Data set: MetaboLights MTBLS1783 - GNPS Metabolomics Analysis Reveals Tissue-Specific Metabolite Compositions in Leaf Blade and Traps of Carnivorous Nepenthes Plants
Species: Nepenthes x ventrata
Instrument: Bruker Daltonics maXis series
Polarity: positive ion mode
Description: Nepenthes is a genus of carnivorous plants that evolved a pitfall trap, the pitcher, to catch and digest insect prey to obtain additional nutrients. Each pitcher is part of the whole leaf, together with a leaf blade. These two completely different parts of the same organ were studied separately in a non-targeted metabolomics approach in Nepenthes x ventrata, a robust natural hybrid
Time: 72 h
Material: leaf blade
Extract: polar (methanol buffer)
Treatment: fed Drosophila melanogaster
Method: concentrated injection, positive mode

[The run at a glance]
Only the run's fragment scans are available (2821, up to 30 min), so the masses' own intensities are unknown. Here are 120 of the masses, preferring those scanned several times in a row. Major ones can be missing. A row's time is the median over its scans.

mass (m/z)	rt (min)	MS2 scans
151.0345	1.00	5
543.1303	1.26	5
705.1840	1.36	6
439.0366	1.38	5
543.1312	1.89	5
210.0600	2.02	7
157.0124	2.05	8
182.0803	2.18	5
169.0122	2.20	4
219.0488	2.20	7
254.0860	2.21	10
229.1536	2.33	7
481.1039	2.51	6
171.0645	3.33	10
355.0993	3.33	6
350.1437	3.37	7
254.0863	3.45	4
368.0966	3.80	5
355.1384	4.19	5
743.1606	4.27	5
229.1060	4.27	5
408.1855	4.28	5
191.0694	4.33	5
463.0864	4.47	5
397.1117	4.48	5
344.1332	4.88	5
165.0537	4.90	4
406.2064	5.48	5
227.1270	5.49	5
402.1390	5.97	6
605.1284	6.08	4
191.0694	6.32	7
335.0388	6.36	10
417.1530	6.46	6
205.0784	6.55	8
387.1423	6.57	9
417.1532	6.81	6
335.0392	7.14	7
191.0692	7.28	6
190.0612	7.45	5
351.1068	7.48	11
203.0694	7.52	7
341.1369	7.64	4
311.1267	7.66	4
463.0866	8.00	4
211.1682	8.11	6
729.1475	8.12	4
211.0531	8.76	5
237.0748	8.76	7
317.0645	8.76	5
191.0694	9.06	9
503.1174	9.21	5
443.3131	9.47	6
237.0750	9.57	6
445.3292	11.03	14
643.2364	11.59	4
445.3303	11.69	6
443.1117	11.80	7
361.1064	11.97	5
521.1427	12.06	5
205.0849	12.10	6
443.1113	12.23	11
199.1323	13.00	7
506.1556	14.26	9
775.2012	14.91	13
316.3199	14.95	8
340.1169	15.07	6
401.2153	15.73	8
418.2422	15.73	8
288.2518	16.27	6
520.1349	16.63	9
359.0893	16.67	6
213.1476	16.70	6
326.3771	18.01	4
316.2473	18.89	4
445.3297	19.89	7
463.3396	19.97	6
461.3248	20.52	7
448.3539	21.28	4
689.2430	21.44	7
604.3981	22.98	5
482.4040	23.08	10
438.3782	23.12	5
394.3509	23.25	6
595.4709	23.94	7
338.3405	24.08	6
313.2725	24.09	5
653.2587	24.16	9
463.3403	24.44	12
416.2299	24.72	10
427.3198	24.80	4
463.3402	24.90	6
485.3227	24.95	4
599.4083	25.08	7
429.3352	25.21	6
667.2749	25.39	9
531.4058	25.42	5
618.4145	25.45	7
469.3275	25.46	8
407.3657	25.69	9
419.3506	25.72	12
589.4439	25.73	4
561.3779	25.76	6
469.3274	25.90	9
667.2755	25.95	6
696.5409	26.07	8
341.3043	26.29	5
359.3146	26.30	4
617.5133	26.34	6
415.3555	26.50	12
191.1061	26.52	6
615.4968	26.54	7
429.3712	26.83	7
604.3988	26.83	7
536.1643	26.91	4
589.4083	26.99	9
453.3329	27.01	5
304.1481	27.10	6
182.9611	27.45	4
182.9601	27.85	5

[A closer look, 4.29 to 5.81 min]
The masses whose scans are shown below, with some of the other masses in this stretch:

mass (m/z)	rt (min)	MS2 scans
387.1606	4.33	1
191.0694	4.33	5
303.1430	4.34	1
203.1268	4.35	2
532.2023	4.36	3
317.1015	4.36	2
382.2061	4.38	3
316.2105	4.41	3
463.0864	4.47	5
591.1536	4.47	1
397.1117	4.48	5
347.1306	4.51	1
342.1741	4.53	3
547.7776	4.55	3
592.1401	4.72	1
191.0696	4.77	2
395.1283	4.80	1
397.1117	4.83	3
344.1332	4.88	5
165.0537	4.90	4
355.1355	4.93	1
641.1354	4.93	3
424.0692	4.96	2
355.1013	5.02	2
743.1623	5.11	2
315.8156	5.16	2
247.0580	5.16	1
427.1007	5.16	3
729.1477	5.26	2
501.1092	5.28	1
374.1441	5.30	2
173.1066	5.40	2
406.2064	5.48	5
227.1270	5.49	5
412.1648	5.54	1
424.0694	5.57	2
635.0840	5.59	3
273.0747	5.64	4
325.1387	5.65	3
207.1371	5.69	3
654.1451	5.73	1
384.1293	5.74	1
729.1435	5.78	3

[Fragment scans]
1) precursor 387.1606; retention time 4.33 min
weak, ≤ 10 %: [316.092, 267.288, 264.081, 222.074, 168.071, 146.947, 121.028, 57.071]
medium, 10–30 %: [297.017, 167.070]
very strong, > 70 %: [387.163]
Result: Ion formula C16H28NaO9+; adduct and structure open. Another ion of the same compound would help confirm this.

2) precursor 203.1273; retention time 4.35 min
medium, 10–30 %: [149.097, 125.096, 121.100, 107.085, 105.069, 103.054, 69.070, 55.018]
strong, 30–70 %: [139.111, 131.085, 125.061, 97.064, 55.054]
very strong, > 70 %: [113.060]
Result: Ion formula C10H19O4+; adduct and structure open. Estimated probability 0.99.
Peak assignments:
  55.018 = C3H3O+
  55.054 = C4H7+
  69.070 = C5H9+
  97.064 = C6H9O+
  103.054 = C8H7+
  105.069 = C8H9+
  107.085 = C8H11+
  113.060 = C6H9O2+
  121.100 = C9H13+
  125.096 = C8H13O+
  131.085 = C10H11+
  139.111 = C9H15O+

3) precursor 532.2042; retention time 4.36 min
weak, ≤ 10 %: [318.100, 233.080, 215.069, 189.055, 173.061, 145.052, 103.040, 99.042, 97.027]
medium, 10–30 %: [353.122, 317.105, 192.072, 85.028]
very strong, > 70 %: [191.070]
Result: C23H34NO13+; most likely C23H30O13 as [M+NH4]+. No structure assigned. Estimated probability 0.92. Class: Organooxygen compounds.
Peak assignments:
  85.028 = C4H5O2+
  97.027 = C5H5O2+
  189.055 = C11H9O3+
  191.070 = C11H11O3+
  215.069 = C13H11O3+
  233.080 = C13H13O4+
  318.100 = C9H20NO11+
  353.122 = C17H21O8+

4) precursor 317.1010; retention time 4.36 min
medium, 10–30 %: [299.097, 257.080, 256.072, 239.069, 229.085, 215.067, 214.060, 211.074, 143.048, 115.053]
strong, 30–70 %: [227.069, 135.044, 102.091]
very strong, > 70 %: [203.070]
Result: C17H17O6+; most likely C17H16O6 as [M+H]+. No structure assigned. Estimated probability 0.88.
Peak assignments:
  115.053 = C9H7+
  135.044 = C8H7O2+
  143.048 = C10H7O+
  203.070 = C12H11O3+
  227.069 = C14H11O3+
  229.085 = C14H13O3+
  239.069 = C15H11O3+
  256.072 = C15H12O4+•
  257.080 = C15H13O4+

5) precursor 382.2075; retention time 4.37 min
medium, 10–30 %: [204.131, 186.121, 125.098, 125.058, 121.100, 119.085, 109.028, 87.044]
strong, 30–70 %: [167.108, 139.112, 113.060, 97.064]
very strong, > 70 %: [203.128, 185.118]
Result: Best ion formula, uncertain: C16H32NO9+. This scan alone may not settle the call.

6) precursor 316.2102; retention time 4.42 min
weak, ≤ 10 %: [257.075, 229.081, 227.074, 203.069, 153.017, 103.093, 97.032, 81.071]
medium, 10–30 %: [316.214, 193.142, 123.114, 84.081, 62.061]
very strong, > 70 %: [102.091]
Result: C16H30NO5+; most likely C16H29NO5 as [M+H]+. No structure assigned. Estimated probability 0.84.
Structure candidates for C16H29NO5 [M+H]+, most likely first:
  COC(=O)CCC(=O)OCCN1C(C)(C)CC(O)CC1(C)C 20%
  C=C(CC(=O)OC)OOCCN1C(C)(C)CC(O)CC1(C)C 6%
  other 74%
Peak assignments:
  84.081 = C5H10N+
  102.091 = C5H12NO+
  193.142 = C9H21O4+
  316.214 = C16H30NO5+ precursor

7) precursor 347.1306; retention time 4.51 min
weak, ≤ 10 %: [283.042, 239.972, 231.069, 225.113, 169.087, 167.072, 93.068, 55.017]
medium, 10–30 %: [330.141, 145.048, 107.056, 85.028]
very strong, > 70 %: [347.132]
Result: Best ion formula, uncertain: C15H23O9+. This scan alone may not settle the call.

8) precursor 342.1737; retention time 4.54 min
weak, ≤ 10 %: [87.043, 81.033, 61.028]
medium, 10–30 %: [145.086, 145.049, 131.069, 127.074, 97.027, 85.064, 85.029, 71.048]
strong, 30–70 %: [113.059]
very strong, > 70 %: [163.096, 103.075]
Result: C13H28NO9+; most likely C13H24O9 as [M+NH4]+. No structure assigned. Estimated probability 0.94.
Peak assignments:
  61.028 = C2H5O2+
  71.048 = C4H7O+
  81.033 = C5H5O+
  85.029 = C4H5O2+
  85.064 = C5H9O+
  87.043 = C4H7O2+
  103.075 = C5H11O2+
  113.059 = C6H9O2+
  131.069 = C6H11O3+
  145.049 = C6H9O4+
  145.086 = C7H13O3+
  163.096 = C7H15O4+

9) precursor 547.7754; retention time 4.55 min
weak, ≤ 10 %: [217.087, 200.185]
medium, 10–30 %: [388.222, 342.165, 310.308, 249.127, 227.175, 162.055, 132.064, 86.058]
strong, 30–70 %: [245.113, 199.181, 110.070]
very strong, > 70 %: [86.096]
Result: Fragments with one fitting formula: 86.096 C5H12N+. Often a marker: 86.096 (leucine or isoleucine immonium); isomers are possible.

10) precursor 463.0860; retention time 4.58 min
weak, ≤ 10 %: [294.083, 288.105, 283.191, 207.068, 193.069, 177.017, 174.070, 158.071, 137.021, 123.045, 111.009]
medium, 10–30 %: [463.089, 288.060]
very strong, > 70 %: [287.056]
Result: Ion formula C21H19O12+; adduct and structure open. This scan alone may not settle the call.

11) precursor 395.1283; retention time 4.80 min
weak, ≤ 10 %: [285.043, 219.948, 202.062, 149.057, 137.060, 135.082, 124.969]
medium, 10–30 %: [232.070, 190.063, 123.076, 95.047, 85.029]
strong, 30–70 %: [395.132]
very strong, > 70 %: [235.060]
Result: Best ion formula, uncertain: C17H24NaO9+. This scan alone may not settle the call. Estimated probability 0.81.
Structure candidates for C17H24O9 [M+Na]+, most likely first:
  1-[(pentanoyl)-phloroglucinyl]-glucopyranoside, CCCCC(=O)c1c(O)cc(O)cc1OC1OC(CO)C(O)C(O)C1O 10%
  COc1cccc(OC)c1CCC(=O)OC1OC(CO)C(O)C(O)C1O 3%
  other 87%
Peak assignments:
  85.029 = C4H5O2+
  95.047 = C4H8NaO+
  149.057 = C7H10NaO2+
  190.063 = C11H10O3+•
  232.070 = C11H13NaO4+•
  235.060 = C12H11O5+
  395.132 = C17H24NaO9+ precursor

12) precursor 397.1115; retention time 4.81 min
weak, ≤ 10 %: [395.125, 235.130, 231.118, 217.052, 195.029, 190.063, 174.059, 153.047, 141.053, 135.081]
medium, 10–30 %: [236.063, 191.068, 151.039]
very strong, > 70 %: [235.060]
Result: Precursor loses C6H10O5 to 235.060. Fragments with one fitting formula: 135.081 C9H11O+.

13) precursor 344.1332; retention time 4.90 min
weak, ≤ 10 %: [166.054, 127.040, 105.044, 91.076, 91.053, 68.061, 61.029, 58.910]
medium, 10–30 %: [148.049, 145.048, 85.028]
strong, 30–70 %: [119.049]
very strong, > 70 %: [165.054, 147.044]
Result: C15H22NO8+; most likely C15H18O8 as [M+NH4]+. No structure assigned. Estimated probability 0.95.
Structure candidates for C15H18O8 [M+NH4]+, most likely first:
  Coumaroyl Hexoside, O=C(C=Cc1ccc(O)cc1)OC1OC(CO)C(O)C(O)C1O 5%
  O=C(O)C=Cc1ccccc1OC1OC(CO)C(O)C(O)C1O 4%
  O=C(C=Cc1ccccc1O)OC1OC(CO)C(O)C(O)C1O 4%
  other 87%
Peak assignments:
  85.028 = C4H5O2+
  119.049 = C8H7O+
  145.048 = C6H9O4+
  147.044 = C9H7O2+
  165.054 = C9H9O3+

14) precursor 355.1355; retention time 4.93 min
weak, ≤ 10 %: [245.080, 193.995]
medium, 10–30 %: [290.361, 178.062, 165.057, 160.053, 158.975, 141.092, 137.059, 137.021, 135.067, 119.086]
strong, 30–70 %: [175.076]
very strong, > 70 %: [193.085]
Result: Ion formula C17H23O8+; adduct and structure open. This scan alone may not settle the call.

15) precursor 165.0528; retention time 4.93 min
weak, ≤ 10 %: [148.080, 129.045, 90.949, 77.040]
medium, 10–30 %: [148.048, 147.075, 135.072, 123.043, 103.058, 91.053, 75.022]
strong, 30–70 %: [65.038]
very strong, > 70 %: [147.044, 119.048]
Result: Precursor loses C2H2O to 123.043, CH2O2 to 119.048, C2H2O3 to 91.053. Fragments with one fitting formula: 65.038 C5H5+.

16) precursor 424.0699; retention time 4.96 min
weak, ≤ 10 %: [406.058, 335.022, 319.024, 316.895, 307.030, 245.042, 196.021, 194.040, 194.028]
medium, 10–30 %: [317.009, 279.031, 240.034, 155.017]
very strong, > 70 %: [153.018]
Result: C18H18NO9S+; most likely C18H17NO9S as [M+H]+. No structure assigned. Estimated probability 0.92.
Structure candidates for C18H17NO9S [M+H]+, most likely first:
  NC(CSc1c(C2Oc3cc(O)cc(O)c3C(=O)C2O)ccc(O)c1O)C(=O)O (in silico) 11%
  NC(CSc1cc(C2Oc3cc(O)cc(O)c3C(=O)C2O)cc(O)c1O)C(=O)O (in silico) 3%
  other 86%
Peak assignments:
  153.018 = C7H5O4+
  155.017 = C7H7O2S+
  240.034 = C6H10NO9+
  245.042 = C17H9S+
  279.031 = C13H11O5S+
  317.009 = C15H9O6S+
  335.022 = C15H11O7S+
  406.058 = C18H16NO8S+

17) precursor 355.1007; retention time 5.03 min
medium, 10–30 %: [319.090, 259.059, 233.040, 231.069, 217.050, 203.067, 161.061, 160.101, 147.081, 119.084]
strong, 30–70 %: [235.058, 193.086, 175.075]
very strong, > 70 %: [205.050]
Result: C16H19O9+; most likely C16H18O9 as [M+H]+. No structure assigned. Estimated probability 0.96.
Structure candidates for C16H18O9 [M+H]+, most likely first:
  Biflorin, Cc1cc(=O)c2c(O)c(C3OC(CO)C(O)C(O)C3O)c(O)cc2o1 47%
  Isobiflorin, Cc1cc(=O)c2c(O)cc(O)c(C3OC(CO)C(O)C(O)C3O)c2o1 6%
  COc1ccc2c(O)c(C3OC(CO)C(O)C(O)C3O)c(=O)oc2c1 5%
  other 42%
Peak assignments:
  147.081 = C10H11O+
  175.075 = C11H11O2+
  193.086 = C11H13O3+
  205.050 = C11H9O4+
  217.050 = C12H9O4+
  235.058 = C12H11O5+
  259.059 = C14H11O5+

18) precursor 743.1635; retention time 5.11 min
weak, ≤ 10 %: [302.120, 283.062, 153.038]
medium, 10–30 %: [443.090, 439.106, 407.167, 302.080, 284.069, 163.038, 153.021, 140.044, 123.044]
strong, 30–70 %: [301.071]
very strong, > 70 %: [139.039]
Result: Best ion formula, uncertain: C35H35O16S+. This scan alone may not settle the call. Estimated probability 0.80.
Peak assignments:
  123.044 = C7H7O2+
  139.039 = C7H7O3+
  153.021 = C4H9O4S+
  153.038 = C4H9O6+
  163.038 = C9H7O3+
  283.062 = C13H15O5S+
  284.069 = C13H16O5S+•
  301.071 = C16H13O6+
  302.080 = C13H18O6S+•

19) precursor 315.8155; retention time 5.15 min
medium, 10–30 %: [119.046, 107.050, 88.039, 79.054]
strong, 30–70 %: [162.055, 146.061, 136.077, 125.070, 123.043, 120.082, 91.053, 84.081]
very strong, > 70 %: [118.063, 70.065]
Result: Fragments with one fitting formula: 88.039 C3H6NO2+, 84.081 C5H10N+, 79.054 C6H7+, 70.065 C4H8N+. Often a marker: 84.081 (lysine or pipecolate immonium), 70.065 (proline immonium); isomers are possible.

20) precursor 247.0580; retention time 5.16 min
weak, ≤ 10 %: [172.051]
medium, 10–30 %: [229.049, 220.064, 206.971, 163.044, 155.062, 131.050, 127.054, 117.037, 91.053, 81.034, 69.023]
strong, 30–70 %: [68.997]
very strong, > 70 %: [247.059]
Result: Ion formula C13H11O5+; adduct and structure open. This scan alone may not settle the call. Estimated probability 0.96.
Structure candidates for C13H10O5 [M+H]+, most likely first:
  Isohispidine, O=c1cc(O)oc(C=Cc2ccc(O)c(O)c2)c1 8%
  hispidin, O=c1cc(O)cc(C=Cc2ccc(O)c(O)c2)o1 3%
  other 89%
Peak assignments:
  68.997 = C3HO2+
  81.034 = C5H5O+
  91.053 = C7H7+
  127.054 = C10H7+
  172.051 = C11H8O2+•
  229.049 = C13H9O4+
  247.059 = C13H11O5+ precursor

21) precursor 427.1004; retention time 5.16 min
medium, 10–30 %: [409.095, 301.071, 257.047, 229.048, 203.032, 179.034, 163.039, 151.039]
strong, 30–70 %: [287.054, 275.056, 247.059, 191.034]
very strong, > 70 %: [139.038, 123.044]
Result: C22H19O9+; most likely C22H18O9 as [M+H]+. No structure assigned. Estimated probability 0.89.
Peak assignments:
  123.044 = C7H7O2+
  139.038 = C7H7O3+
  151.039 = C8H7O3+
  163.039 = C9H7O3+
  179.034 = C9H7O4+
  191.034 = C10H7O4+
  229.048 = C13H9O4+
  247.059 = C13H11O5+
  287.054 = C15H11O6+
  301.071 = C16H13O6+

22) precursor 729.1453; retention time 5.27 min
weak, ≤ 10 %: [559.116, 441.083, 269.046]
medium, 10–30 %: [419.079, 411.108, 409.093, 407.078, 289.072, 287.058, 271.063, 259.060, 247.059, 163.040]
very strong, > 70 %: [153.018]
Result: C37H29O16+; most likely C37H28O16 as [M+H]+. No structure assigned. Estimated probability 0.76.
Peak assignments:
  153.018 = C7H5O4+
  247.059 = C13H11O5+
  259.060 = C14H11O5+
  411.108 = C22H19O8+

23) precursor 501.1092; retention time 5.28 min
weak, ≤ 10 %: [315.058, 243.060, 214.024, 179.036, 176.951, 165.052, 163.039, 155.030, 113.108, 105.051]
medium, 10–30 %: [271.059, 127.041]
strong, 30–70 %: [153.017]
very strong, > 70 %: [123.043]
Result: Unassigned.

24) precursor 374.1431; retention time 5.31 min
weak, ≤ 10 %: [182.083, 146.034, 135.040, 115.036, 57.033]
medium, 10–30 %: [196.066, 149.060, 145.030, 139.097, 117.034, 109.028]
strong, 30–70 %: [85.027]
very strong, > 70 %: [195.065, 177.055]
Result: Ion formula C16H24NO9+; adduct and structure open. This scan alone may not settle the call.

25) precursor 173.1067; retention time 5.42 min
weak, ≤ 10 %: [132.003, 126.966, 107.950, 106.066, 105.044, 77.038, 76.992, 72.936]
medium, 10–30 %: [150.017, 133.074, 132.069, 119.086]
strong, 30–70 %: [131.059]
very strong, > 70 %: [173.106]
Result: Ion formula C11H13N2+; adduct and structure open. Estimated probability 0.99.
Peak assignments:
  77.038 = C6H5+
  105.044 = C6H5N2+
  119.086 = C9H11+
  131.059 = C8H7N2+
  173.106 = C11H13N2+ precursor

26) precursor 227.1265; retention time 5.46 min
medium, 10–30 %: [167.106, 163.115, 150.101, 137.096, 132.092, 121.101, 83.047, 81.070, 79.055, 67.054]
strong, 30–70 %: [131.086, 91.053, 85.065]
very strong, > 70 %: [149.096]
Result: C12H19O4+; most likely C12H18O4 as [M+H]+. No structure assigned. Estimated probability 0.92.
Structure candidates for C12H18O4 [M+H]+, most likely first:
  12-hydroxyjasmonic acid, O=C(O)CC1CCC(=O)C1CC=CCCO 43%
  4'-hydroxyjasmonic acid, CC(O)C=CCC1C(=O)CCC1CC(=O)O 8%
  8-hydroxyjasmonic acid, CCC=CC(O)C1C(=O)CCC1CC(=O)O 4%
  other 45%
Peak assignments:
  67.054 = C5H7+
  79.055 = C6H7+
  81.070 = C6H9+
  85.065 = C5H9O+
  121.101 = C9H13+
  131.086 = C10H11+
  137.096 = C9H13O+
  149.096 = C10H13O+
  167.106 = C10H15O2+

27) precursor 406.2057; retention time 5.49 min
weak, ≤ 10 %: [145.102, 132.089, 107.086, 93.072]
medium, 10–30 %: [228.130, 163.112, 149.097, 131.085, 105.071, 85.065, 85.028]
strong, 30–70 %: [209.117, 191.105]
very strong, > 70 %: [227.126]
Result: Formula C18H28O9, ion [M+NH4]+. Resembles 12:4+3O fatty acyl hexoside (O=C(O)CC1CCC(=O)C1CC=CCCOC1OC(CO)C(O)C(O)C1O) but not peak for peak; possibly an isomer.
Peak assignments:
  85.028 = C4H5O2+
  85.065 = C5H9O+
  107.086 = C8H11+
  131.085 = C10H11+
  145.102 = C11H13+
  163.112 = C11H15O+
  191.105 = C12H15O2+
  209.117 = C12H17O3+
  227.126 = C12H19O4+

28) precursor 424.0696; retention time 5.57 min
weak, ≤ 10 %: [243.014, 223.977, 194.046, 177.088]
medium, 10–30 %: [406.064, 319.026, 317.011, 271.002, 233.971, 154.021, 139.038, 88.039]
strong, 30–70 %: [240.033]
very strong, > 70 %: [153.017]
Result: Best ion formula, uncertain: C20H20Cl2NO5+. Estimated probability 0.60.
Peak assignments:
  88.039 = C3H6NO2+
  139.038 = C7H7O3+
  153.017 = C7H5O4+
  233.971 = C8H6Cl2NO3+
  240.033 = C12H12Cl2N+
  317.011 = C17H11Cl2O2+
  319.026 = C17H13Cl2O2+

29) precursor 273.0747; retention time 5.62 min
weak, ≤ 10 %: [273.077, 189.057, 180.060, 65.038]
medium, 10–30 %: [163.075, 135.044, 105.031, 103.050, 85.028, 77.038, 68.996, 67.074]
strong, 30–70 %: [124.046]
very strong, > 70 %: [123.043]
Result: Ion formula C15H13O5+; adduct and structure open. Estimated probability 0.95.
Peak assignments:
  65.038 = C5H5+
  68.996 = C3HO2+
  77.038 = C6H5+
  85.028 = C4H5O2+
  123.043 = C7H7O2+
  135.044 = C8H7O2+
  273.077 = C15H13O5+ precursor

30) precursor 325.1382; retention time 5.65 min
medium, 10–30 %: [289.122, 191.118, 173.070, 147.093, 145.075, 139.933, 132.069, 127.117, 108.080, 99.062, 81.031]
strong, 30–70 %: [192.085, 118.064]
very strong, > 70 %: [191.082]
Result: C15H21N2O6+; most likely C15H20N2O6 as [M+H]+. No structure assigned. Estimated probability 0.80.
Structure candidates for C15H20N2O6 [M+H]+, most likely first:
  Quinoxalinedione + 2Methyl +, Cc1cc2[nH]c(=O)c(=O)n(CC(O)C(O)C(O)CO)c2cc1C 41%
  Cc1cc2[nH]c(=O)c(=O)n(C(O)C(O)C(O)CCO)c2cc1C (in silico) 8%
  other 51%
Peak assignments:
  108.080 = C7H10N+
  118.064 = C8H8N+
  132.069 = C8H8N2+•
  145.075 = C9H9N2+
  173.070 = C10H9N2O+
  191.082 = C10H11N2O2+
  191.118 = C11H15N2O+

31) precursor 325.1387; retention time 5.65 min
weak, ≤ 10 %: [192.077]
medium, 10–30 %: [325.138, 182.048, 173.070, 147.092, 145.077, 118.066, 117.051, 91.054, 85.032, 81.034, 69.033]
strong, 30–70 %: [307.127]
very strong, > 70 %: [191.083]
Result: Best ion formula, uncertain: C15H21N2O6+. Estimated probability 0.58.
Structure candidates for C15H20N2O6 [M+H]+, most likely first:
  Quinoxalinedione + 2Methyl +, Cc1cc2[nH]c(=O)c(=O)n(CC(O)C(O)C(O)CO)c2cc1C 41%
  Cc1cc2[nH]c(=O)c(=O)n(C(O)C(O)C(O)CCO)c2cc1C (in silico) 4%
  other 55%
Peak assignments:
  69.033 = C4H5O+
  81.034 = C5H5O+
  91.054 = C7H7+
  118.066 = C8H8N+
  147.092 = C9H11N2+
  173.070 = C10H9N2O+
  307.127 = C15H19N2O5+
  325.138 = C15H21N2O6+ precursor

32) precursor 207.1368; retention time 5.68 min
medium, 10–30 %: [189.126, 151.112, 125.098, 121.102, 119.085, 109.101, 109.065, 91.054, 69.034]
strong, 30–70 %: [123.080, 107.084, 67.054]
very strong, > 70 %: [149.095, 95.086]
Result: C13H19O2+; most likely C13H18O2 as [M+H]+. No structure assigned. Estimated probability 0.77.
Structure candidates for C13H18O2 [M+H]+, most likely first:
  4-Oxo-b-ionone, CC(=O)C=CC1=C(C)C(=O)CCC1(C)C 6%
  3,5,5-trimethyl-4-[(E)-3-oxobut-1-enyl]cyclohex-3-en-1-one, CC(=O)C=CC1=C(C)CC(=O)CC1(C)C 4%
  other 90%
Peak assignments:
  67.054 = C5H7+
  91.054 = C7H7+
  95.086 = C7H11+
  107.084 = C8H11+
  109.065 = C7H9O+
  109.101 = C8H13+
  119.085 = C9H11+
  121.102 = C9H13+
  123.080 = C8H11O+
  149.095 = C10H13O+
  151.112 = C10H15O+
  189.126 = C13H17O+

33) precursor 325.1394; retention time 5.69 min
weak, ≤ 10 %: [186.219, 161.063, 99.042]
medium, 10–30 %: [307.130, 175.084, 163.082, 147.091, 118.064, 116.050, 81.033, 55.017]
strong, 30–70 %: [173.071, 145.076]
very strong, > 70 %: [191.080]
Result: C15H21N2O6+; most likely C15H20N2O6 as [M+H]+. No structure assigned. This scan alone may not settle the call. Estimated probability 0.86.
Structure candidates for C15H20N2O6 [M+H]+, most likely first:
  Quinoxalinedione + 2Methyl +, Cc1cc2[nH]c(=O)c(=O)n(CC(O)C(O)C(O)CO)c2cc1C 34%
  Cc1cc2[nH]c(=O)c(=O)n(C(O)C(O)C(O)CCO)c2cc1C (in silico) 7%
  other 59%
Peak assignments:
  55.017 = C3H3O+
  81.033 = C5H5O+
  116.050 = C8H6N+
  118.064 = C8H8N+
  145.076 = C9H9N2+
  147.091 = C9H11N2+
  173.071 = C10H9N2O+
  191.080 = C10H11N2O2+

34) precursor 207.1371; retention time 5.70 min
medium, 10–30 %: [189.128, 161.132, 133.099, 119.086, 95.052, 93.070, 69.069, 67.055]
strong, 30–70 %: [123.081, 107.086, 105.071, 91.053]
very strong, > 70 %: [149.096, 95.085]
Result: Ion formula C13H19O2+; adduct and structure open. This scan alone may not settle the call. Estimated probability 0.98.
Structure candidates for C13H18O2 [M+H]+, most likely first:
  CC1=CCC2(O1)C(C)=CC(=O)CC2(C)C 19%
  4-Oxo-b-ionone, CC(=O)C=CC1=C(C)C(=O)CCC1(C)C 7%
  6-Methyl-6-(5-methyl-2-furanyl)-3-hepten-2-one, CC(=O)C=CCC(C)(C)c1ccc(C)o1 3%
  other 71%
Peak assignments:
  69.069 = C5H9+
  91.053 = C7H7+
  93.070 = C7H9+
  95.085 = C7H11+
  107.086 = C8H11+
  119.086 = C9H11+
  149.096 = C10H13O+
  161.132 = C12H17+

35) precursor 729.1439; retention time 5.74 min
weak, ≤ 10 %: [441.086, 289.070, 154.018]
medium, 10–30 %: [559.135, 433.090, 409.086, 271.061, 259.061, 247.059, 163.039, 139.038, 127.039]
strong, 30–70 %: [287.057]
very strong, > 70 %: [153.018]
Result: C37H29O16+; most likely C37H28O16 as [M+H]+. No structure assigned. Estimated probability 0.76.
Peak assignments:
  127.039 = C6H7O3+
  139.038 = C7H7O3+
  153.018 = C7H5O4+
  163.039 = C9H7O3+
  247.059 = C13H11O5+
  289.070 = C15H13O6+
  433.090 = C24H17O8+
  559.135 = C34H23O8+

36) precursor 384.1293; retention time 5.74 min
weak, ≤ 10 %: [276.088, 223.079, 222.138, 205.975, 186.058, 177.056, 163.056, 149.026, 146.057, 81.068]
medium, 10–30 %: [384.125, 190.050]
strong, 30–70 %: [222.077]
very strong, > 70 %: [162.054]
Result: Ion formula C17H22NO9+; adduct and structure open. This scan alone may not settle the call. Estimated probability 0.91.
Peak assignments:
  162.054 = C9H8NO2+
  190.050 = C10H8NO3+
  384.125 = C17H22NO9+ precursor

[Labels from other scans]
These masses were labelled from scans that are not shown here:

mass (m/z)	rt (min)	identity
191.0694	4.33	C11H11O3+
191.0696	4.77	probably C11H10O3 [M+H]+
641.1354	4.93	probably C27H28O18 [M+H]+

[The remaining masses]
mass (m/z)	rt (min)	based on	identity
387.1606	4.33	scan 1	probably C16H28NaO9+
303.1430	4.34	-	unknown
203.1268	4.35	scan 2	C10H19O4+
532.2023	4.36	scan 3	probably C23H30O13 [M+NH4]+
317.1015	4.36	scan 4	probably C17H16O6 [M+H]+
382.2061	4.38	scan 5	tentatively C16H32NO9+
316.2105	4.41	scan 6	probably C16H29NO5 [M+H]+
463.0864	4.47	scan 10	probably C21H19O12+
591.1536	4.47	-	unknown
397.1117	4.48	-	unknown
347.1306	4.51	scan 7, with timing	tentatively C15H23O9+, though it may just be [M+Na]+ of the molecule that gives 342.1741 (C13H24O9)
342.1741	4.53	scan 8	probably C13H24O9 [M+NH4]+
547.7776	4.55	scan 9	unknown
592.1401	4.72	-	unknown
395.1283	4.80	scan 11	tentatively C17H24NaO9+
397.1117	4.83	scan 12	unknown
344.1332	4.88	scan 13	probably C15H18O8 [M+NH4]+
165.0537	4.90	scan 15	unknown
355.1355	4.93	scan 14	probably C17H23O8+
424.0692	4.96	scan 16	probably C18H17NO9S [M+H]+
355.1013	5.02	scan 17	probably C16H18O9 [M+H]+
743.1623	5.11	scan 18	tentatively C35H35O16S+
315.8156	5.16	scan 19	unknown
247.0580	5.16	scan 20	probably C13H11O5+
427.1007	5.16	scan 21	probably C22H18O9 [M+H]+
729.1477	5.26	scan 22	probably C37H28O16 [M+H]+
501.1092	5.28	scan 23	unknown
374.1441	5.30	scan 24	probably C16H24NO9+
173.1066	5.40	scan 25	C11H13N2+
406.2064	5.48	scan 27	tentatively 12:4+3O fatty acyl hexoside or an isomer, C18H28O9 [M+NH4]+
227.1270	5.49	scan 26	probably C12H18O4 [M+H]+
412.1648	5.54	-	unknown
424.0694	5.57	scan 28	tentatively C20H20Cl2NO5+
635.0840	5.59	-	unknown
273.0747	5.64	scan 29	C15H13O5+
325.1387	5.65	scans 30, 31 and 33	probably C15H20N2O6 [M+H]+
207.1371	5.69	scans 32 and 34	probably C13H18O2 [M+H]+
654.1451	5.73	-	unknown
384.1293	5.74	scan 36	probably C17H22NO9+
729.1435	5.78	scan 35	probably C37H28O16 [M+H]+